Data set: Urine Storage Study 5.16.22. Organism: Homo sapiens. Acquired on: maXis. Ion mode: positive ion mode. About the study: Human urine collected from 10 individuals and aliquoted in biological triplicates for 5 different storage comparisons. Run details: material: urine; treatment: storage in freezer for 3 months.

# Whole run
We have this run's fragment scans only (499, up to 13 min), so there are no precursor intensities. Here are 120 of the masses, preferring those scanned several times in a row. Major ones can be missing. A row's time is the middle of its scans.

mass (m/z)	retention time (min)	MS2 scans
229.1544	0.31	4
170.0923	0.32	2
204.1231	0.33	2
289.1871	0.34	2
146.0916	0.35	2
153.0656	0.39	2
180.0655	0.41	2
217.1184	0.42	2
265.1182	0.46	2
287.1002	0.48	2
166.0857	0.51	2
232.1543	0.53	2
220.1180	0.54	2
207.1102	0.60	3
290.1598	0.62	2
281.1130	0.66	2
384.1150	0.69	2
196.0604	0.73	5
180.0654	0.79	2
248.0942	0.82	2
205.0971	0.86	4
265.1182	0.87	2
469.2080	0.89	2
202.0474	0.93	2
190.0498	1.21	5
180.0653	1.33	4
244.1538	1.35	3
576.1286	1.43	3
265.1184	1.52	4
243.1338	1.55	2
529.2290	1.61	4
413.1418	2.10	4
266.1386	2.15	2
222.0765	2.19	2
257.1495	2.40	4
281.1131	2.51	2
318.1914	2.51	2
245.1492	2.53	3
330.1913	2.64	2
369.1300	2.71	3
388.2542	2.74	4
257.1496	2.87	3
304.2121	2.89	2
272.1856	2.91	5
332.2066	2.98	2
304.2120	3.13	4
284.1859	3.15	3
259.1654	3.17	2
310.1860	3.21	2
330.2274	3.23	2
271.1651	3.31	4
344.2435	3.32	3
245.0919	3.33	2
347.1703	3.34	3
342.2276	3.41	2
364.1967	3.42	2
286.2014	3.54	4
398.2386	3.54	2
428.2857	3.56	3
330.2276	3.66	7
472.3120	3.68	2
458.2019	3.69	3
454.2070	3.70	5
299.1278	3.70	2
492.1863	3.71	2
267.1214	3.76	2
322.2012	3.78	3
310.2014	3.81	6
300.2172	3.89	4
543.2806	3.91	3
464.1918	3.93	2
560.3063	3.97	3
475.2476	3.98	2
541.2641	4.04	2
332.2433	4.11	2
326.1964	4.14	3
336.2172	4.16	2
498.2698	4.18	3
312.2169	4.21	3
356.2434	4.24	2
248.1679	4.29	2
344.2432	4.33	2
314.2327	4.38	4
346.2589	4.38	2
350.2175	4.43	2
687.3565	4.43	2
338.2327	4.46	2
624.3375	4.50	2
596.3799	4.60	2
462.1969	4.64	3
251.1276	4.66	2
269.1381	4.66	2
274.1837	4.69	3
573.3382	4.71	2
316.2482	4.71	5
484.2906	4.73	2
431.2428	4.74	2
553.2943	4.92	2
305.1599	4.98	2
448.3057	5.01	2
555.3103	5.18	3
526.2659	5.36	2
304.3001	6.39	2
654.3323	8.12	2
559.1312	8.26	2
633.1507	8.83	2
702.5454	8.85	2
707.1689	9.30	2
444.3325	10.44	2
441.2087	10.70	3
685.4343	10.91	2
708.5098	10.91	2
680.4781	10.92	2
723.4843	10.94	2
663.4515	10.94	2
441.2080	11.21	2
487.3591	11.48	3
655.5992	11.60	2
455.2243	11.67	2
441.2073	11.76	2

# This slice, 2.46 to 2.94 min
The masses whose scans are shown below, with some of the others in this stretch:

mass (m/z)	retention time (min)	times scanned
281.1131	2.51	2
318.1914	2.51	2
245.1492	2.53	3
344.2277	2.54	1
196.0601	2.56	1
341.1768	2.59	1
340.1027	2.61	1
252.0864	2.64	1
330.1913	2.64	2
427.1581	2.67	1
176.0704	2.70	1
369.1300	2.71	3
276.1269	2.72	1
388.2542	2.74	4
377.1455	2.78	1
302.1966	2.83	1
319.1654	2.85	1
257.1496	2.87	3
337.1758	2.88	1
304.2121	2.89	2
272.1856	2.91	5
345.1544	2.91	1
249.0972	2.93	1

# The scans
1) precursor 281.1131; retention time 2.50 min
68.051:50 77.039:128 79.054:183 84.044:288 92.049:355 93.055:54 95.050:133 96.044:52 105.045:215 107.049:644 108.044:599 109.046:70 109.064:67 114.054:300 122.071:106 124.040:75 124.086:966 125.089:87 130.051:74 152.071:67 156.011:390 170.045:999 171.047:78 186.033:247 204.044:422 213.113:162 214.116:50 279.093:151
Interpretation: Ion C13H17N2O5+, likely [M+H]+ of C13H16N2O5; structure open. Confidence 0.92.
Chance of each structure for C13H16N2O5 [M+H]+: 5-amino-5-oxo-2-[(2-phenoxyacetyl)amino]pentanoic acid, NC(=O)CCC(NC(=O)COc1ccccc1)C(=O)O (in silico) (0.22); something else (0.78)
Peaks: 77.039 C6H5+; 79.054 C6H7+; 84.044 C4H6NO+ (C9H11NO4 lost); 92.049 C6H6N+ (C7H11NO5 lost); 96.044 C5H6NO+ (C8H11NO4 lost); 105.045 C6H5N2+ (C7H12O5 lost); 107.049 C7H7O+ (C6H10N2O4 lost); 108.044 C6H6NO+ (C7H11NO4 lost); 109.064 C7H9O+ (C6H8N2O4 lost); 124.040 C6H6NO2+ (C7H11NO3 lost); 152.071 C8H10NO2+ (C5H7NO3 lost); 170.045 C7H8NO4+ (C6H9NO lost); 213.113 C11H17O4+ (C2N2O lost)

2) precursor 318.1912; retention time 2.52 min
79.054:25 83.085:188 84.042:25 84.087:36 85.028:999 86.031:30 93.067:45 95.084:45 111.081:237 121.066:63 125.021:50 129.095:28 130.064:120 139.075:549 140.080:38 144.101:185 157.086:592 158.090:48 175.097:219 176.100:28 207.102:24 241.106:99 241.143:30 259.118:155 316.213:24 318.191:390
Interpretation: Level 3: CAR 8:1;O2 | C15H27NO6 | [M+H]+.
Peaks: 83.085 C6H11+; 85.028 C4H5O2+; 111.081 C7H11O+; 139.075 C8H11O2+ (C7H17NO4 lost); 144.101 C7H14NO2+ (C8H14O4 lost); 157.086 C8H13O3+ (C7H15NO3 lost); 241.106 C12H17O5+; 259.118 C12H19O6+ (C3H9N lost); 318.191 C15H28NO6+ (precursor)

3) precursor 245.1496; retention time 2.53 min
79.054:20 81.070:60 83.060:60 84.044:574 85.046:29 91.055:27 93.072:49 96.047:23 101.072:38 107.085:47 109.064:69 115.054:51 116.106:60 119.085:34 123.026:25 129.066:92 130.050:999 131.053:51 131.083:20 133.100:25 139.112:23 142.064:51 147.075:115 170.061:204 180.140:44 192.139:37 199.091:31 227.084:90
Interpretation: Likely hexanoylglutamine, CCCCCC(=O)NC(CCC(N)=O)C(=O)O (C11H20N2O4, [M+H]+). Confidence 0.75. Likely class: Carboxylic acids and derivatives.
Chance of each structure for C11H20N2O4 [M+H]+: hexanoylglutamine, CCCCCC(=O)NC(CCC(N)=O)C(=O)O (0.75); something else (0.25)
Peaks: 81.070 C6H9+ (C5H12N2O4 lost); 83.060 C4H7N2+ (C7H14O4 lost); 84.044 C4H6NO+ (C7H15NO3 lost); 107.085 C8H11+ (C3H10N2O4 lost); 109.064 C7H9O+ (C4H12N2O3 lost); 115.054 C9H7+; 116.106 C6H14NO+ (piece *NC(=O)CCCCC); 129.066 C5H9N2O2+ (C6H12O2 lost); 130.050 C5H8NO3+ (piece *C(CCC(N)=O)C(=O)O); 142.064 C10H8N+

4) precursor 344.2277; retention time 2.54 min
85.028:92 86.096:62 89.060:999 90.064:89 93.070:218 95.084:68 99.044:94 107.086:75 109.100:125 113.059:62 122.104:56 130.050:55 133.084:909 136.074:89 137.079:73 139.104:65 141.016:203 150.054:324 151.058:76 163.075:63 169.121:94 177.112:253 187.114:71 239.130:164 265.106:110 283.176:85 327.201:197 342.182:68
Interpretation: The ion is C14H34NO8+. Confidence 0.94.
Peaks: 85.028 C4H5O2+; 89.060 C4H9O2+; 93.070 C7H9+; 95.084 C7H11+; 99.044 C5H7O2+; 107.086 C8H11+; 109.100 C8H13+; 113.059 C6H9O2+; 150.054 C8H8NO2+; 163.075 C10H11O2+; 169.121 C10H17O2+; 177.112 C8H17O4+; 327.201 C14H31O8+ (NH3 lost)

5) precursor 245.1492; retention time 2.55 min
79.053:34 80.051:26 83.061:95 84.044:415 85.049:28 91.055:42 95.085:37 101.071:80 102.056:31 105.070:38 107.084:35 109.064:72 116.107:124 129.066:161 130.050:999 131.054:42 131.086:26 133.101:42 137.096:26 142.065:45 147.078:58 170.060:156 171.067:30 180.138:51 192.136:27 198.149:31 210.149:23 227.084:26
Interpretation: Likely hexanoylglutamine, CCCCCC(=O)NC(CCC(N)=O)C(=O)O (C11H20N2O4, [M+H]+). Confidence 0.75. Likely class: Carboxylic acids and derivatives.
Chance of each structure for C11H20N2O4 [M+H]+: hexanoylglutamine, CCCCCC(=O)NC(CCC(N)=O)C(=O)O (0.75); something else (0.25)
Peaks: 83.061 C4H7N2+ (C7H14O4 lost); 84.044 C4H6NO+ (C7H15NO3 lost); 91.055 C7H7+; 101.071 C4H9N2O+ (C7H12O3 lost); 109.064 C7H9O+ (C4H12N2O3 lost); 116.107 C6H14NO+ (piece *NC(=O)CCCCC); 129.066 C5H9N2O2+ (C6H12O2 lost); 130.050 C5H8NO3+ (piece *C(CCC(N)=O)C(=O)O); 133.101 C10H13+; 142.065 C10H8N+

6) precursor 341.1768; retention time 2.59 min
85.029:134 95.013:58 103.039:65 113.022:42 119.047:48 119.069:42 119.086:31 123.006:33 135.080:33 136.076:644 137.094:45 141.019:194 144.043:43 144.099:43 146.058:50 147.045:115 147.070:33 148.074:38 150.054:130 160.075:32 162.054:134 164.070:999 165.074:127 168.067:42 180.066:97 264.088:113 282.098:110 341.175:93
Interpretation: Low-mass fragments fit 136.076 C8H10NO+, 103.039 C4H7O3+, 95.013 C5H3O2+.

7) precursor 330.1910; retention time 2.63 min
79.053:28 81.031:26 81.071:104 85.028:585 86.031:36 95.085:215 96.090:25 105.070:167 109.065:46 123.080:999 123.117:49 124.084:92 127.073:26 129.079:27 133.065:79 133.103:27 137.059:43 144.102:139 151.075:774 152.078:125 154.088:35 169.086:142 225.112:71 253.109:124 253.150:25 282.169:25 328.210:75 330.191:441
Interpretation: Lipid: CAR 9:2;O2 (C16H27NO6, [M+H]+). Only the carbons, unsaturation and extra oxygens of the chain are known.
Peaks: 81.071 C6H9+; 85.028 C4H5O2+; 95.085 C7H11+; 105.070 C8H9+; 109.065 C7H9O+; 123.080 C8H11O+; 123.117 C9H15+; 133.065 C9H9O+; 137.059 C8H9O2+ (C8H19NO4 lost); 144.102 C7H14NO2+ (C9H14O4 lost); 151.075 C9H11O2+ (C7H17NO4 lost); 169.086 C9H13O3+ (C7H15NO3 lost); 225.112 C12H17O4+ (C4H11NO2 lost); 330.191 C16H28NO6+ (precursor)

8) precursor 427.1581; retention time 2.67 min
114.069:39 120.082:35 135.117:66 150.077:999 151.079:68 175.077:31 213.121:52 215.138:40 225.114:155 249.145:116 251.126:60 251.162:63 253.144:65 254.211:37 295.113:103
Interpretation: Ion C16H23N6O8+, likely [M+H]+ of C16H22N6O8; structure open. Confidence 0.81. Likely class: Purine nucleosides.
Chance of each structure for C16H22N6O8 [M+H]+: CC(O)C(NC(=O)N(C)c1ncnc2c1ncn2C1OC(CO)C(O)C1O)C(=O)O (0.51); CN(C(=O)NC1OCC(O)C1O)c1ncnc2c1ncn2C1OC(CO)C(O)C1O (0.03); something else (0.46)
Peaks: 135.117 C10H15+; 150.077 C6H8N5+; 215.138 C10H19N2O3+; 225.114 C13H13N4+; 251.162 C11H19N6O+ (C5H4O7 lost); 253.144 C15H17N4+ (CH6N2O8 lost)

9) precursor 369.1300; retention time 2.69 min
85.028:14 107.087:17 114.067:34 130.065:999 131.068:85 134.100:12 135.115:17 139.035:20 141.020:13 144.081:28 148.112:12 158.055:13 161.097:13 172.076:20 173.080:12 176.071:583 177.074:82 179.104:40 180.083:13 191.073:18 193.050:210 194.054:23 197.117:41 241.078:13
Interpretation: Ion C16H21N2O8+, likely [M+NH4]+ of C16H17NO8; structure open. Confidence 0.97.
Chance of each structure for C16H17NO8 [M+NH4]+: O=C(O)Cc1cn(C2OC(C(=O)O)C(O)C(O)C2O)c2ccccc12 (in silico) (0.13); Indolylacetylglucuronide, O=C(Cc1c[nH]c2ccccc12)OC1OC(C(=O)O)C(O)C(O)C1O (0.05); something else (0.82)
Peaks: 130.065 C9H8N+; 176.071 C10H10NO2+ (C6H11NO6 lost); 193.050 C10H9O4+ (C6H12N2O4 lost); 197.117 C11H17O3+ (C5H4N2O5 lost)

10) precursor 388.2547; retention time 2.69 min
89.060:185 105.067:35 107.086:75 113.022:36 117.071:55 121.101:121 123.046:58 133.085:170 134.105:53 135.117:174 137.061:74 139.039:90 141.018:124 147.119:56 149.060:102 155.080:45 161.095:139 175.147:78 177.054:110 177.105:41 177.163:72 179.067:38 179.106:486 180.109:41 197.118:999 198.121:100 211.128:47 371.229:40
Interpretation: The ion is C16H38NO9+. Confidence 0.97. Likely class: Organooxygen compounds. A better scan would help confirm this.
Peaks: 89.060 C4H9O2+; 107.086 C8H11+; 121.101 C9H13+; 133.085 C6H13O3+; 135.117 C10H15+; 139.039 C7H7O3+; 141.018 C6H5O4+; 149.060 C9H9O2+; 175.147 C13H19+; 177.054 C10H9O3+; 177.163 C13H21+; 179.106 C11H15O2+

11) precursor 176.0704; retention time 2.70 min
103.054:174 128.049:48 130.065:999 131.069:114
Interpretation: Likely Indole-3-acetic acid, O=C(O)Cc1c[nH]c2ccccc12 (C10H9NO2, [M+H]+). Confidence 0.71. Likely class: Indoles and derivatives.
Chance of each structure for C10H9NO2 [M+H]+: Indole-3-acetic acid, O=C(O)Cc1c[nH]c2ccccc12 (0.71); something else (0.29)
Peaks: 103.054 C8H7+ (C2H3NO2 lost); 128.049 C9H6N+ (CH4O2 lost); 130.065 C9H8N+ indolylmethyl (quinolinium)

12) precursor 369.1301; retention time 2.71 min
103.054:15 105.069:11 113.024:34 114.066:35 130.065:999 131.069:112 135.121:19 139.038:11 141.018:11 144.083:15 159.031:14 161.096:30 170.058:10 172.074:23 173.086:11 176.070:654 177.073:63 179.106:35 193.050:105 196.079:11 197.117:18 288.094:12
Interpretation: Ion C16H21N2O8+, likely [M+NH4]+ of C16H17NO8; structure open. Confidence 0.98.
Chance of each structure for C16H17NO8 [M+NH4]+: O=C(O)Cc1cn(C2OC(C(=O)O)C(O)C(O)C2O)c2ccccc12 (in silico) (0.13); Indolylacetylglucuronide, O=C(Cc1c[nH]c2ccccc12)OC1OC(C(=O)O)C(O)C(O)C1O (0.05); something else (0.82)
Peaks: 130.065 C9H8N+; 176.070 C10H10NO2+ (C6H11NO6 lost); 193.050 C10H9O4+ (C6H12N2O4 lost)

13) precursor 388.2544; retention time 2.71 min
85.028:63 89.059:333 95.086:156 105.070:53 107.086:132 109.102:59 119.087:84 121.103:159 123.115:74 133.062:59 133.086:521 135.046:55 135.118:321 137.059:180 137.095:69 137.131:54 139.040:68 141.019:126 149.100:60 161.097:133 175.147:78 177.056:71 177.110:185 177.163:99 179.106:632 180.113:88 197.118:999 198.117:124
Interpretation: The ion is C16H38NO9+. A better scan would help confirm this.

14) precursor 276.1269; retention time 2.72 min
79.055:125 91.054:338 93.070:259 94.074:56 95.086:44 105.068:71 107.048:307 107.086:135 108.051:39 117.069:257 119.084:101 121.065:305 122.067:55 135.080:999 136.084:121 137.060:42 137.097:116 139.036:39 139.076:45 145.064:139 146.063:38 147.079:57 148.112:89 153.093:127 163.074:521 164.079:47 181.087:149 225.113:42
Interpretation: Ion formula probably C12H22NO4S+. Confidence 0.66.
Peaks: 91.054 C7H7+; 93.070 C7H9+ (C5H13NO4S lost); 95.086 C7H11+ (C5H11NO4S lost); 107.086 C8H11+ (C4H11NO4S lost); 117.069 C9H9+; 119.084 C9H11+; 121.065 C8H9O+; 135.080 C9H11O+; 137.060 C8H9O2+; 145.064 C10H9O+; 147.079 C10H11O+; 163.074 C10H11O2+

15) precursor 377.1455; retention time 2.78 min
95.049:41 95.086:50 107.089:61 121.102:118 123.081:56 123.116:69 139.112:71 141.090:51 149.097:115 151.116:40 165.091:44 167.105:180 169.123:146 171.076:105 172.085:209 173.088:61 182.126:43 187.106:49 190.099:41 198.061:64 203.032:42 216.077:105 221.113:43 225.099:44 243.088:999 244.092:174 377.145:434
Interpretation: Likely Riboflavin, Cc1cc2nc3c(=O)[nH]c(=O)nc-3n(CC(O)C(O)C(O)CO)c2cc1C (C17H20N4O6, [M+H]+). Confidence 0.86. Likely class: Pteridines and derivatives.
Chance of each structure for C17H20N4O6 [M+H]+: Riboflavin, Cc1cc2nc3c(=O)[nH]c(=O)nc-3n(CC(O)C(O)C(O)CO)c2cc1C (0.86); something else (0.14)
Peaks: 95.049 C6H7O+; 121.102 C9H13+; 123.081 C8H11O+; 123.116 C9H15+; 139.112 C9H15O+; 141.090 C8H13O2+; 165.091 C10H13O2+; 167.105 C8H13N3O+•; 169.123 C10H17O2+; 171.076 C7H11N2O3+; 216.077 C11H10N3O2+ (C6H11NO4 lost); 225.099 C9H13N4O3+ (C8H8O3 lost); 243.088 C12H11N4O2+ (piece *n1c2nc(=O)[nH]c(=O)c-2nc2cc(C)c(C)cc21); 377.145 C17H21N4O6+ (precursor)

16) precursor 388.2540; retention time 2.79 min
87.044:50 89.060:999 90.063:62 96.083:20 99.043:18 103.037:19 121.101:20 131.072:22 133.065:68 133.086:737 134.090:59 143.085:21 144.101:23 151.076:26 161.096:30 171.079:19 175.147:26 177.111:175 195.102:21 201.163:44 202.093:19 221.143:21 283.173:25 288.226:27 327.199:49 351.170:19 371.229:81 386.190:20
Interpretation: Likely Octaethylene glycol, OCCOCCOCCOCCOCCOCCOCCOCCO (C16H34O9, [M+NH4]+). Confidence 0.88. Likely class: Organooxygen compounds.
Chance of each structure for C16H34O9 [M+NH4]+: Octaethylene glycol, OCCOCCOCCOCCOCCOCCOCCOCCO (0.88); something else (0.12)
Peaks: 87.044 C4H7O2+; 89.060 C4H9O2+ (piece *CCOCCO); 133.065 C9H9O+; 133.086 C6H13O3+ (piece *CCOCCOCCO); 177.111 C8H17O4+ (piece *CCOCCOCCOCCO); 201.163 C15H21+

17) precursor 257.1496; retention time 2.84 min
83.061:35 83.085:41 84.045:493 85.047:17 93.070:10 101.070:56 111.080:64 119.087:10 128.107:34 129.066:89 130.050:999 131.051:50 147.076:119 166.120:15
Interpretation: Ion C12H21N2O4+, likely [M+H]+ of C12H20N2O4; structure open. Confidence 0.72. Likely class: Carboxylic acids and derivatives.
Chance of each structure for C12H20N2O4 [M+H]+: N(2)-[(2E)-3-methylhex-2-enoyl]-glutamine, CCCC(C)=CC(=O)NC(CCC(N)=O)C(=O)O (0.17); 5-amino-2-(hept-2-enoylamino)-5-oxopentanoic acid, CCCCC=CC(=O)NC(CCC(N)=O)C(=O)O (in silico) (0.06); something else (0.77)
Peaks: 83.085 C6H11+ (C6H10N2O4 lost); 84.045 C4H6NO+ (C8H15NO3 lost); 101.070 C4H9N2O+ (C8H12O3 lost); 111.080 C7H11O+ (C5H10N2O3 lost); 129.066 C5H9N2O2+ (C7H12O2 lost); 130.050 C5H8NO3+ (C7H13NO lost); 147.076 C5H11N2O3+ (C7H10O lost)

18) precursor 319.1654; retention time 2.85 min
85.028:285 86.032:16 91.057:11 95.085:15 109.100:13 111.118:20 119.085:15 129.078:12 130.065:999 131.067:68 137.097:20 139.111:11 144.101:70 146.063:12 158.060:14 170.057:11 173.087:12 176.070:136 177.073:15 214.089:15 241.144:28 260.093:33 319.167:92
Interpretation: [M+H]+ of C17H22N2O4; best candidate, uncertain: C[N+](C)(C)CC(CC(=O)[O-])OC(=O)Cc1c[nH]c2ccccc12. Confidence 0.64. Likely class: Indoles and derivatives.
Chance of each structure for C17H22N2O4 [M+H]+: C[N+](C)(C)CC(CC(=O)[O-])OC(=O)Cc1c[nH]c2ccccc12 (0.64); something else (0.36)
Peaks: 85.028 C4H5O2+; 130.065 C9H8N+ (C8H15NO4 lost); 176.070 C10H10NO2+ (C7H13NO2 lost); 319.167 C17H23N2O4+ (precursor)

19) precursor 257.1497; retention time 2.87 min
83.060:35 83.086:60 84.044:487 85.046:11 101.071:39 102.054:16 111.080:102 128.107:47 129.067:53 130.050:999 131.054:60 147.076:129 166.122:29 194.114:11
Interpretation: Ion C12H21N2O4+, likely [M+H]+ of C12H20N2O4; structure open. Confidence 0.73.
Chance of each structure for C12H20N2O4 [M+H]+: N(2)-[(2E)-3-methylhex-2-enoyl]-glutamine, CCCC(C)=CC(=O)NC(CCC(N)=O)C(=O)O (0.17); 5-amino-2-(hept-2-enoylamino)-5-oxopentanoic acid, CCCCC=CC(=O)NC(CCC(N)=O)C(=O)O (in silico) (0.06); something else (0.77)
Peaks: 83.086 C6H11+ (C6H10N2O4 lost); 84.044 C4H6NO+ (C8H15NO3 lost); 111.080 C7H11O+ (C5H10N2O3 lost); 128.107 C7H14NO+ (C5H7NO3 lost); 130.050 C5H8NO3+ (C7H13NO lost); 147.076 C5H11N2O3+ (C7H10O lost)

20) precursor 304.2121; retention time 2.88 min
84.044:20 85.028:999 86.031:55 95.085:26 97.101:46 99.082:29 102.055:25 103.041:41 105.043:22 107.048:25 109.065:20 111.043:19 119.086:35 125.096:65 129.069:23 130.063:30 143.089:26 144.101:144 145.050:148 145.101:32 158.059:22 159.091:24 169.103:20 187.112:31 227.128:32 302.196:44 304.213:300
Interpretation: [M+H]+ of CAR 8:0;O, C15H29NO5 (rule-based lipid annotation).
Peaks: 85.028 C4H5O2+; 97.101 C7H13+; 125.096 C8H13O+ (C7H17NO4 lost); 144.101 C7H14NO2+ (C8H16O3 lost); 145.050 C6H9O4+ (C9H21NO lost); 304.213 C15H30NO5+ (precursor)

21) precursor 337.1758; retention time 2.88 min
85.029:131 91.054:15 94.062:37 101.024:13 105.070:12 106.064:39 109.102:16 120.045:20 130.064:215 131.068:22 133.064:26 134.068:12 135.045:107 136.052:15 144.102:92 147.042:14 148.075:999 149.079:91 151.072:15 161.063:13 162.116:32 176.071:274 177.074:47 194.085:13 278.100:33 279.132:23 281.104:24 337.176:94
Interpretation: Ion formula probably C17H25N2O5+. Confidence 0.66.
Chance of each structure for C17H24N2O5 [M+H]+: C[N+](C)(C)CC(CC(=O)[O-])OC(=O)CCC(=O)Nc1ccccc1 (in silico) (0.14); something else (0.86)
Peaks: 85.029 C4H5O2+; 130.064 C9H8N+; 135.045 C8H7O2+; 144.102 C7H14NO2+ (C10H11NO3 lost); 148.075 C9H10NO+ (C8H15NO4 lost); 176.071 C10H10NO2+ (C7H15NO3 lost); 337.176 C17H25N2O5+ (precursor)

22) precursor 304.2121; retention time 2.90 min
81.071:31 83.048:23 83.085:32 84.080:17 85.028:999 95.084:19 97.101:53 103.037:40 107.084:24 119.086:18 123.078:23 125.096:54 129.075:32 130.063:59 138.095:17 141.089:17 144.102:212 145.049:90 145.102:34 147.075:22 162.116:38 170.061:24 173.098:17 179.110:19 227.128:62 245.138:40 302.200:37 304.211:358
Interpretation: Lipid: CAR 8:0;O (C15H29NO5, [M+H]+).
Peaks: 85.028 C4H5O2+; 97.101 C7H13+; 125.096 C8H13O+ (C7H17NO4 lost); 144.102 C7H14NO2+ (C8H16O3 lost); 145.049 C6H9O4+ (C9H21NO lost); 227.128 C12H19O4+; 304.211 C15H30NO5+ (precursor)

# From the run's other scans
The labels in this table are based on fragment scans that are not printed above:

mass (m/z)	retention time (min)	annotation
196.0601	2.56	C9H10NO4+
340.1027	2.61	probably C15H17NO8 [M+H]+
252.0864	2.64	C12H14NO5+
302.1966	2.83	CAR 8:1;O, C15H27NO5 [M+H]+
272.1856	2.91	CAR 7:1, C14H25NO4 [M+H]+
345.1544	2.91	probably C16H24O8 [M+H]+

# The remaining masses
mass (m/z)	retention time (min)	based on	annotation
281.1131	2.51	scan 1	probably C13H16N2O5 [M+H]+
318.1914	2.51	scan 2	CAR 8:1;O2, C15H27NO6 [M+H]+
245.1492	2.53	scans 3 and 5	likely hexanoylglutamine, C11H20N2O4 [M+H]+
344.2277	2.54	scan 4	C14H34NO8+
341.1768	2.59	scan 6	not assigned
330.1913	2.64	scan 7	CAR 9:2;O2, C16H27NO6 [M+H]+
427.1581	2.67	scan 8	probably C16H22N6O8 [M+H]+
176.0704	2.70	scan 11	likely Indole-3-acetic acid, C10H9NO2 [M+H]+
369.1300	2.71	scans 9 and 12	probably C16H17NO8 [M+NH4]+
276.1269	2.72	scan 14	tentatively C12H22NO4S+
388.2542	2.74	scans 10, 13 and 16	likely Octaethylene glycol, C16H34O9 [M+NH4]+, usually a lab contaminant
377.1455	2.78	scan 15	likely Riboflavin, C17H20N4O6 [M+H]+
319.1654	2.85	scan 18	tentatively C[N+](C)(C)CC(CC(=O)[O-])OC(=O)Cc1c[nH]c2ccccc12, C17H22N2O4 [M+H]+
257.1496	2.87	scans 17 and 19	probably C12H20N2O4 [M+H]+
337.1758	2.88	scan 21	tentatively C17H25N2O5+
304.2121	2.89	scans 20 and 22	CAR 8:0;O, C15H29NO5 [M+H]+
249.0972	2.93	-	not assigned